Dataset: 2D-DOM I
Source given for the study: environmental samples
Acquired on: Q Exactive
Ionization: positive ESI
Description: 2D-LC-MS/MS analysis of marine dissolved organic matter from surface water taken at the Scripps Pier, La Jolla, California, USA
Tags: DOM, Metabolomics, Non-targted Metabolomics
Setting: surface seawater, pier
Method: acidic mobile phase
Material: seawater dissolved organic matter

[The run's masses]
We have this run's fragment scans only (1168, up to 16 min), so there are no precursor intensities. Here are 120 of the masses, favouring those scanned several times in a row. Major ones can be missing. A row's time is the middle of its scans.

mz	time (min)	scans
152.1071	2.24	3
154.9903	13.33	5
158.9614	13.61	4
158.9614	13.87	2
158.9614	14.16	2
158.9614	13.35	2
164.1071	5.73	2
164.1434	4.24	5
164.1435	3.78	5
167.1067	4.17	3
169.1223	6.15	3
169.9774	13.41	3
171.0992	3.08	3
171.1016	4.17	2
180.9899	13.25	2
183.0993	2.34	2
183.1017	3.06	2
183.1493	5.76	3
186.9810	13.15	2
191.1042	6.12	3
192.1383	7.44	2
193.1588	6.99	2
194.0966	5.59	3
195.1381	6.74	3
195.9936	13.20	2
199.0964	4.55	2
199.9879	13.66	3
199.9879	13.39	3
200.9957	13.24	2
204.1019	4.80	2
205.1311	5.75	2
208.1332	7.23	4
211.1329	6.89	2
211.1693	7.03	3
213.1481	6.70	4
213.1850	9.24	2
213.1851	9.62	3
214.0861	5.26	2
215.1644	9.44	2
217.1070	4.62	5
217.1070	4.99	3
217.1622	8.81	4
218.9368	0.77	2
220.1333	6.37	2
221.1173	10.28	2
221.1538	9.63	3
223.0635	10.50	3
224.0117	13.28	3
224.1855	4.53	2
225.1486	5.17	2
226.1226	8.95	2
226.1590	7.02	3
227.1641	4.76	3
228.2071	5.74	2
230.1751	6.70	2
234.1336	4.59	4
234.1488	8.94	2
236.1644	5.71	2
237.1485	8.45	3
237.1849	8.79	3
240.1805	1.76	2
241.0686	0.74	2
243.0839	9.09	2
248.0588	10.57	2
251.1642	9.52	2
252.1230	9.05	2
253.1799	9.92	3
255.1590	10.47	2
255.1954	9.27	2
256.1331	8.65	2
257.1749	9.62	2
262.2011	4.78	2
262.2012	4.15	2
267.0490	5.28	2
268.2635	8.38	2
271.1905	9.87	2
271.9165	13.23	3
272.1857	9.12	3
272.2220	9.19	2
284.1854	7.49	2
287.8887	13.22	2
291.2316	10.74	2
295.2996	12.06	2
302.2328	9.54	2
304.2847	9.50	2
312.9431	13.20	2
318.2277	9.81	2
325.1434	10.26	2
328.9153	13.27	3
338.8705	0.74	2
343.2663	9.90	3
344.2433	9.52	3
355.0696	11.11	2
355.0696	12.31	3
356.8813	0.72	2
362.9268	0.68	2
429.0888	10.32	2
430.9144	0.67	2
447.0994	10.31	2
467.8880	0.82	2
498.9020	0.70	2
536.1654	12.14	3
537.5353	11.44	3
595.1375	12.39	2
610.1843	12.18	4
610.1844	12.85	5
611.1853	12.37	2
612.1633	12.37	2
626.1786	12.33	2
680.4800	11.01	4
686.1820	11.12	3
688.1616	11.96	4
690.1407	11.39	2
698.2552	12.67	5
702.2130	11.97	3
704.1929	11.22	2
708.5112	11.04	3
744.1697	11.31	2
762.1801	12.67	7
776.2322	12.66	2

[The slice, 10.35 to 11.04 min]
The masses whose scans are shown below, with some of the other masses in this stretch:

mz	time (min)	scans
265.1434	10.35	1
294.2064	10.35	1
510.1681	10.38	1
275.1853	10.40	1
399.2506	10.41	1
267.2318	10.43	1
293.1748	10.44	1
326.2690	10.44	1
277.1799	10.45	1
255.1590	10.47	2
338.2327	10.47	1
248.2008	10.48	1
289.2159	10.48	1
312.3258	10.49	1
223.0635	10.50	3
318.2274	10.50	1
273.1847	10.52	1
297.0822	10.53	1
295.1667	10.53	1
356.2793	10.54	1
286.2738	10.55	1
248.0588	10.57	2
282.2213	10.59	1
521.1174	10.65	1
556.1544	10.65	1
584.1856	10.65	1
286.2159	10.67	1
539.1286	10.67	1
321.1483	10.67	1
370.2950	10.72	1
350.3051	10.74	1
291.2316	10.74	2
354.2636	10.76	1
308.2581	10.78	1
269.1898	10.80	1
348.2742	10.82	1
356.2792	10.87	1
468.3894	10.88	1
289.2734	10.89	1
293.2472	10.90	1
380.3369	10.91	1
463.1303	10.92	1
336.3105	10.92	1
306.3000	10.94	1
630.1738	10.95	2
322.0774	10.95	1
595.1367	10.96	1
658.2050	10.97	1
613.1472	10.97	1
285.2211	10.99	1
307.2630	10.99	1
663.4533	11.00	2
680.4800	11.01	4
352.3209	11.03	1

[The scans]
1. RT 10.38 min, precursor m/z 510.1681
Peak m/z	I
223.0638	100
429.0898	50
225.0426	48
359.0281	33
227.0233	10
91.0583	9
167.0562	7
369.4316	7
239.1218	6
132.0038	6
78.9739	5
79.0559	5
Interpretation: Reads as siloxane background ion. Confidence 0.95.

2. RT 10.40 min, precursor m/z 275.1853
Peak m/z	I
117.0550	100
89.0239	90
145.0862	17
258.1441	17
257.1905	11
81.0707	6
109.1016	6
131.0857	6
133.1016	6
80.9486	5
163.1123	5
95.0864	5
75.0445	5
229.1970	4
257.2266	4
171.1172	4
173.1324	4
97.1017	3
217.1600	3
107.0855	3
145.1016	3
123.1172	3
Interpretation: C14H27O5+; most likely C14H26O5 as [M+H]+. No structure assigned. Confidence 0.84.
Peak formulas, by exact mass:
  163.1123 = C11H15O+
  145.0862 = C7H13O3+
  133.1016 = C10H13+
  131.0857 = C10H11+
  117.0550 = C5H9O3+
  109.1016 = C8H13+
  95.0864 = C7H11+
  89.0239 = C3H5O3+
  81.0707 = C6H9+
  75.0445 = C3H7O2+

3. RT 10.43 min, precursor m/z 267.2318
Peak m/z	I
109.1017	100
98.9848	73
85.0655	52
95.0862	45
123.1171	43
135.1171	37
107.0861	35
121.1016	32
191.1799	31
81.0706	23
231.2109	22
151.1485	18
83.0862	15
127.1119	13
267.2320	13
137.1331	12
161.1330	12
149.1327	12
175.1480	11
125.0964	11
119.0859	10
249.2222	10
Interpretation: C17H31O2+; most likely C17H30O2 as [M+H]+. No structure assigned. Confidence 0.79.
Peak formulas, by exact mass:
  267.2320 = C17H31O2+ (precursor)
  249.2222 = C17H29O+ (loss of H2O)
  231.2109 = C17H27+ (loss of 2 H2O)
  191.1799 = C14H23+ (loss of C3H8O2)
  151.1485 = C11H19+
  149.1327 = C11H17+
  137.1331 = C10H17+
  135.1171 = C10H15+
  127.1119 = C8H15O+
  125.0964 = C8H13O+
  123.1171 = C9H15+
  121.1016 = C9H13+
  119.0859 = C9H11+
  109.1017 = C8H13+
  107.0861 = C8H11+
  95.0862 = C7H11+
  85.0655 = C5H9O+
  83.0862 = C6H11+
  81.0706 = C6H9+

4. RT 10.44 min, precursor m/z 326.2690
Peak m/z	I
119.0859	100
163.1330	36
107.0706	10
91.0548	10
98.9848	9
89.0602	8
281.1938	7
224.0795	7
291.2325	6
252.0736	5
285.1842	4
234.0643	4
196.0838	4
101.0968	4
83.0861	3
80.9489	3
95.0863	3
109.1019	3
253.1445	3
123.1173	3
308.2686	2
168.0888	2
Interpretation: Ion formula probably C19H36NO3+. Confidence 0.61.
Peak formulas, by exact mass:
  291.2325 = C19H31O2+ (loss of H2O + NH3)
  163.1330 = C8H19O3+
  119.0859 = C9H11+
  107.0706 = C4H11O3+
  91.0548 = C7H7+

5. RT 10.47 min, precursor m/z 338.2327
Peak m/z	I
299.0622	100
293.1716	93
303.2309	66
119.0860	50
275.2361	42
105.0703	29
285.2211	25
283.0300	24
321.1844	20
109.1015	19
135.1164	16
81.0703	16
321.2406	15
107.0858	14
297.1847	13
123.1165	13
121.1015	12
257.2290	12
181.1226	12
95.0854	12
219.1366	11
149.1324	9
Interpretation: By mass alone: 149.1324 C11H17+, 123.1165 C9H15+, 121.1015 C9H13+, 119.0860 C9H11+, 109.1015 C8H13+, 107.0858 C8H11+, 105.0703 C8H9+, 95.0854 C7H11+, 81.0703 C6H9+.

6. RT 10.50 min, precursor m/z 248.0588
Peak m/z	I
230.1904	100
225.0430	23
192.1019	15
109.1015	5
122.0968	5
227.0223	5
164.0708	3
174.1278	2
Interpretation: Reads as siloxane background ion. This scan alone may not settle the call. Confidence 0.93.

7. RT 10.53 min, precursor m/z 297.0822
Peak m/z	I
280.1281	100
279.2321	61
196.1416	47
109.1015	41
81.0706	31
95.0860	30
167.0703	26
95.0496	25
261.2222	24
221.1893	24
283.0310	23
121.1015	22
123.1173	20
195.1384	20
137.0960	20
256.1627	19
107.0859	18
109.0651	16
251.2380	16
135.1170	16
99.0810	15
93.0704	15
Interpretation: By mass alone: 95.0860 C7H11+, 95.0496 C6H7O+, 93.0704 C7H9+, 81.0706 C6H9+.

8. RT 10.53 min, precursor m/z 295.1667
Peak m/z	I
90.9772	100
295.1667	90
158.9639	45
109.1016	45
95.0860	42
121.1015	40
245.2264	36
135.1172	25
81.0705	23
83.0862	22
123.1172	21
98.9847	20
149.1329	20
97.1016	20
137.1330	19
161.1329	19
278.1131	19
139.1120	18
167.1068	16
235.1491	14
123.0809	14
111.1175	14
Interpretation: By mass alone: 161.1329 C12H17+, 149.1329 C11H17+, 139.1120 C9H15O+, 137.1330 C10H17+, 135.1172 C10H15+, 123.1172 C9H15+, 123.0809 C8H11O+, 121.1015 C9H13+, 111.1175 C8H15+, 109.1016 C8H13+, 97.1016 C7H13+, 95.0860 C7H11+, 83.0862 C6H11+, 81.0705 C6H9+.

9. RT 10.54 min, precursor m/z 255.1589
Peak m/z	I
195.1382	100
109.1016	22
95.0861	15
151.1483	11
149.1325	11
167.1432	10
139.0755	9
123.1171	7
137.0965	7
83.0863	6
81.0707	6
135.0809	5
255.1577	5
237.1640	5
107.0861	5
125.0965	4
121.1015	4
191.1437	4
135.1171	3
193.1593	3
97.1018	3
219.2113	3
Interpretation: C14H23O4+; most likely C14H22O4 as [M+H]+. No structure assigned. Confidence 0.89.
Peak formulas, by exact mass:
  255.1577 = C14H23O4+ (precursor)
  195.1382 = C12H19O2+ (loss of C2H4O2)
  191.1437 = C13H19O+ (loss of CH2O2 + H2O)
  167.1432 = C11H19O+ (loss of C3H4O3)
  151.1483 = C11H19+
  149.1325 = C11H17+
  139.0755 = C8H11O2+
  137.0965 = C9H13O+
  135.0809 = C9H11O+
  125.0965 = C8H13O+
  123.1171 = C9H15+
  121.1015 = C9H13+
  109.1016 = C8H13+
  107.0861 = C8H11+
  95.0861 = C7H11+
  83.0863 = C6H11+
  81.0707 = C6H9+

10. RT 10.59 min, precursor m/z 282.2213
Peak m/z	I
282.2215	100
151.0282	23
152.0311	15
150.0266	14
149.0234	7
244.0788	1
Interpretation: Ion formula C20H28N+; adduct and structure open. This ion alone may not settle the call.

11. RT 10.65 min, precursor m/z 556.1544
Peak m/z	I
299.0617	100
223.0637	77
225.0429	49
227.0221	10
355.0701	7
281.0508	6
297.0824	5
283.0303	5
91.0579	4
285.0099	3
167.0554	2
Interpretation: Reads as siloxane background ion. Confidence 0.95.

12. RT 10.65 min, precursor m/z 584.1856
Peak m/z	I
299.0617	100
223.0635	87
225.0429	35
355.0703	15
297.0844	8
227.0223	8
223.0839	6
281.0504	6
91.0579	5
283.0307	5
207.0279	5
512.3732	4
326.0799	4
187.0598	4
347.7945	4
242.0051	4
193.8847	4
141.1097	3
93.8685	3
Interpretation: Reads as siloxane background ion. Confidence 0.95.

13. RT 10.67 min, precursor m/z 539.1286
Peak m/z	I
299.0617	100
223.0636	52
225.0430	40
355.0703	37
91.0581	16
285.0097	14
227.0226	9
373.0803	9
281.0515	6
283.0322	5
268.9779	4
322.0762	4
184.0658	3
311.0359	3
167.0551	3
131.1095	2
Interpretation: Reads as siloxane background ion. Confidence 0.95.

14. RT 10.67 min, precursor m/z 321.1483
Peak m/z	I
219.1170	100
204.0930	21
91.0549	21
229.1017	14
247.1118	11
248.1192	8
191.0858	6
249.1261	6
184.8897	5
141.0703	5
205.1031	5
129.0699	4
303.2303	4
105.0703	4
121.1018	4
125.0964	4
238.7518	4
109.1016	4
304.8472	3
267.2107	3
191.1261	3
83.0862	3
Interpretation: Ion formula probably C21H21O3+. Confidence 0.64.
Peak formulas, by exact mass:
  247.1118 = C18H15O+ (loss of C3H6O2)
  229.1017 = C18H13+ (loss of C3H8O3)
  219.1170 = C17H15+
  204.0930 = C16H12+•
  191.0858 = C15H11+
  141.0703 = C11H9+
  129.0699 = C10H9+
  105.0703 = C8H9+
  91.0549 = C7H7+

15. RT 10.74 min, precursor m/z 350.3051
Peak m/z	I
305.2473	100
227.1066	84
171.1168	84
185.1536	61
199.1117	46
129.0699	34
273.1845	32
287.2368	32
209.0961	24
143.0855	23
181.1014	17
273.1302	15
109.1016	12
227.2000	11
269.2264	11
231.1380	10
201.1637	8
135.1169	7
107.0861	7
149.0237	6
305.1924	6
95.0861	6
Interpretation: Ion formula probably C22H40NO2+. Confidence 0.86.
Peak formulas, by exact mass:
  305.2473 = C20H33O2+ (loss of C2H7N)
  287.2368 = C20H31O+
  269.2264 = C20H29+
  185.1536 = C11H21O2+
  171.1168 = C13H15+
  143.0855 = C11H11+
  135.1169 = C10H15+
  129.0699 = C10H9+
  109.1016 = C8H13+
  107.0861 = C8H11+
  95.0861 = C7H11+

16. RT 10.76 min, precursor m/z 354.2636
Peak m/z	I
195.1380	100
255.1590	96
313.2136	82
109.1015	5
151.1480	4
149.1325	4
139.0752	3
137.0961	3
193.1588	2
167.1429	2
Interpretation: C20H36NO4+; most likely C20H32O4 as [M+NH4]+. No structure assigned. Confidence 0.87.
Peak formulas, by exact mass:
  255.1590 = C14H23O4+ (loss of C6H13N)
  195.1380 = C12H19O2+
  109.1015 = C8H13+

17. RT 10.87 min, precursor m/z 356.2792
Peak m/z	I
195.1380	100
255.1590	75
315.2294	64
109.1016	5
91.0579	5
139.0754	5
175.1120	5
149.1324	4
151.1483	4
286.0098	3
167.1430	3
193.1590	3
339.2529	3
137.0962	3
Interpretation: C20H38NO4+; most likely C20H34O4 as [M+NH4]+. No structure assigned. Confidence 0.87.
Peak formulas, by exact mass:
  255.1590 = C14H23O4+
  195.1380 = C12H19O2+
  175.1120 = C12H15O+
  151.1483 = C11H19+
  149.1324 = C11H17+
  139.0754 = C8H11O2+
  109.1016 = C8H13+

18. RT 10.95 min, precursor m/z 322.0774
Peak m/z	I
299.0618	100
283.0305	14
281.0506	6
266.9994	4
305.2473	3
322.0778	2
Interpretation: Reads as siloxane background ion. Confidence 0.95.

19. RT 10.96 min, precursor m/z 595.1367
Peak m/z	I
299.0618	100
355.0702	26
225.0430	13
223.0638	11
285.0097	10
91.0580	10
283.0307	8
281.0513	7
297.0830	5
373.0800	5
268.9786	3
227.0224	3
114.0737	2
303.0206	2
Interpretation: Reads as siloxane background ion. Confidence 0.95.

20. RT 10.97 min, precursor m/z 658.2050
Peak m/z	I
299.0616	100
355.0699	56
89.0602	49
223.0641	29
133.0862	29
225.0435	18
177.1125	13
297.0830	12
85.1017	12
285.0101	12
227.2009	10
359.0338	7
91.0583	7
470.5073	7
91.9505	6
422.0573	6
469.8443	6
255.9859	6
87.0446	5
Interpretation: Reads as siloxane background ion. This scan alone may not settle the call. Confidence 0.93.

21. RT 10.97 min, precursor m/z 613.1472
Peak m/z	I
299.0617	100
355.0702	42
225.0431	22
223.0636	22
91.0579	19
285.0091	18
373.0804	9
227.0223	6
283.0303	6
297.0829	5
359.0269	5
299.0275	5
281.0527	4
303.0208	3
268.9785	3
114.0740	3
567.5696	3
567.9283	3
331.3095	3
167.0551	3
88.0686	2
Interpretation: Reads as siloxane background ion. Confidence 0.95.

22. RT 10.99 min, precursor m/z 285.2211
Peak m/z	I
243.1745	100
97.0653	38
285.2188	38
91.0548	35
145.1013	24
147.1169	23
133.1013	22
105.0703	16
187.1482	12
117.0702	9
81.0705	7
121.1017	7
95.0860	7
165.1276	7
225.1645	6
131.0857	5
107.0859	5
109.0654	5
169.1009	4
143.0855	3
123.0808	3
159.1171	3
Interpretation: Ion formula C20H29O+; adduct and structure open. Confidence 0.99. Class: Prenol lipids.
Peak formulas, by exact mass:
  285.2188 = C20H29O+ (precursor)
  243.1745 = C17H23O+ (loss of C3H6)
  225.1645 = C17H21+ (loss of C3H8O)
  187.1482 = C14H19+ (loss of C6H10O)
  169.1009 = C13H13+
  165.1276 = C11H17O+
  147.1169 = C11H15+
  145.1013 = C11H13+
  133.1013 = C10H13+
  131.0857 = C10H11+
  121.1017 = C9H13+
  117.0702 = C9H9+
  109.0654 = C7H9O+
  107.0859 = C8H11+
  105.0703 = C8H9+
  97.0653 = C6H9O+
  95.0860 = C7H11+
  91.0548 = C7H7+
  81.0705 = C6H9+

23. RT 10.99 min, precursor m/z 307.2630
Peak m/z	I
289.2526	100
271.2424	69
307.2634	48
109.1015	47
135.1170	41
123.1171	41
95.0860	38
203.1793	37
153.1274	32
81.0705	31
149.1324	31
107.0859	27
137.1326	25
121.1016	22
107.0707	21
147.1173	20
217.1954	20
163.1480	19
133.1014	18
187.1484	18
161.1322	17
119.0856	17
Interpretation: Ion formula C20H35O2+; adduct and structure open. Confidence 1.00.
Peak formulas, by exact mass:
  307.2634 = C20H35O2+ (precursor)
  289.2526 = C20H33O+ (loss of H2O)
  271.2424 = C20H31+ (loss of 2 H2O)
  217.1954 = C16H25+ (loss of C4H10O2)
  203.1793 = C15H23+
  163.1480 = C12H19+
  161.1322 = C12H17+
  153.1274 = C10H17O+
  149.1324 = C11H17+
  147.1173 = C11H15+
  137.1326 = C10H17+
  135.1170 = C10H15+
  133.1014 = C10H13+
  123.1171 = C9H15+
  121.1016 = C9H13+
  119.0856 = C9H11+
  109.1015 = C8H13+
  107.0859 = C8H11+
  95.0860 = C7H11+
  81.0705 = C6H9+

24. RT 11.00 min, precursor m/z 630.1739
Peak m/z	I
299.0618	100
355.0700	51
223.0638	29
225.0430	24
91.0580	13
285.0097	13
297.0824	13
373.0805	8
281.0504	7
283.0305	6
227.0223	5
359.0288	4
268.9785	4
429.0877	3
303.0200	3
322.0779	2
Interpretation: Reads as siloxane background ion. Confidence 0.95.

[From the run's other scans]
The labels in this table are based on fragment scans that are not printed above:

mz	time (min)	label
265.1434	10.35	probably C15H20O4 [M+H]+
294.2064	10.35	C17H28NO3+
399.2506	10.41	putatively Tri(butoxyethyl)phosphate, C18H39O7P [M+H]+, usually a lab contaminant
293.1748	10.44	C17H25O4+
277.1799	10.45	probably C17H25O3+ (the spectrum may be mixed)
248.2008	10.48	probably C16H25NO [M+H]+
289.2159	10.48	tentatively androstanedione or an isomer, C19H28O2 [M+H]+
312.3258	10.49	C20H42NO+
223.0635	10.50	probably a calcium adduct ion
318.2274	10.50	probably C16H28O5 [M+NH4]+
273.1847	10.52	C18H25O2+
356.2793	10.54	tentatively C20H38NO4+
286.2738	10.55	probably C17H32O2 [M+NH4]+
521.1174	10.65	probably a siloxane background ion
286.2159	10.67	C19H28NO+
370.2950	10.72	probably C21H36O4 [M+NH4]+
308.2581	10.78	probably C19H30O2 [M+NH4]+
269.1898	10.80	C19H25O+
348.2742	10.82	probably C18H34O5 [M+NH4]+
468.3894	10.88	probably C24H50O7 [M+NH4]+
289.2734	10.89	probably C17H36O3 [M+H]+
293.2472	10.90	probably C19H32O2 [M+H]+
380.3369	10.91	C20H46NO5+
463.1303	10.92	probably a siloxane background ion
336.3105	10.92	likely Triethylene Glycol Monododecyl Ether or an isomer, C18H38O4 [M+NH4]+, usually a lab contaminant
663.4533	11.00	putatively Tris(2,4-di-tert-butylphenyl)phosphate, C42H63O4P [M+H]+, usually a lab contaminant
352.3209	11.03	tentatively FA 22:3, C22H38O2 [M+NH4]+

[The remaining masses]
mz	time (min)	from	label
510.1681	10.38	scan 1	probably a siloxane background ion
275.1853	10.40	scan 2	probably C14H26O5 [M+H]+
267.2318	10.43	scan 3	probably C17H30O2 [M+H]+
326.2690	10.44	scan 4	tentatively C19H36NO3+
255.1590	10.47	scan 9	probably C14H22O4 [M+H]+
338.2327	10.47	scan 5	unlabelled
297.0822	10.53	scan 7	unlabelled
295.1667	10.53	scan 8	unlabelled
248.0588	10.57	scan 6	probably a siloxane background ion
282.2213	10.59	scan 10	probably C20H28N+
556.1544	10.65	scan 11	probably a siloxane background ion
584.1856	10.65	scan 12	probably a siloxane background ion
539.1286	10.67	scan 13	probably a siloxane background ion
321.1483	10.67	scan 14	tentatively C21H21O3+
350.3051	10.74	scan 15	tentatively C22H40NO2+
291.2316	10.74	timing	probably [M+H]+ of the molecule that gives 308.2581 (C19H30O2)
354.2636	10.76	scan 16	probably C20H32O4 [M+NH4]+
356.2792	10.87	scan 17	probably C20H34O4 [M+NH4]+
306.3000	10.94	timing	probably [M+NH4]+ of the molecule that gives 289.2734 (C17H36O3)
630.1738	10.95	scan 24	probably a siloxane background ion
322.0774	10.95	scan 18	probably a siloxane background ion
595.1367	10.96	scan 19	probably a siloxane background ion
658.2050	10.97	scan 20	probably a siloxane background ion
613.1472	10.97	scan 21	probably a siloxane background ion
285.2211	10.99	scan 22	C20H29O+
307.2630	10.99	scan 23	C20H35O2+
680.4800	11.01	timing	probably [M+NH4]+ of the molecule that gives 663.4533 (putatively Tris(2,4-di-tert-butylphenyl)phosphate), usually a lab contaminant

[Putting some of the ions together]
- At 10.78 min, 2 masses probably come from one molecule, C19H30O2: 308.2581 [M+NH4]+ and 291.2316 [M+H]+.
- At 10.89 min, 2 masses probably come from one molecule, C17H36O3: 289.2734 [M+H]+ and 306.3000 [M+NH4]+.
- At 11.00 min, 2 masses probably come from one molecule, putatively Tris(2,4-di-tert-butylphenyl)phosphate (C42H63O4P), usually a lab contaminant: 663.4533 [M+H]+ and 680.4800 [M+NH4]+.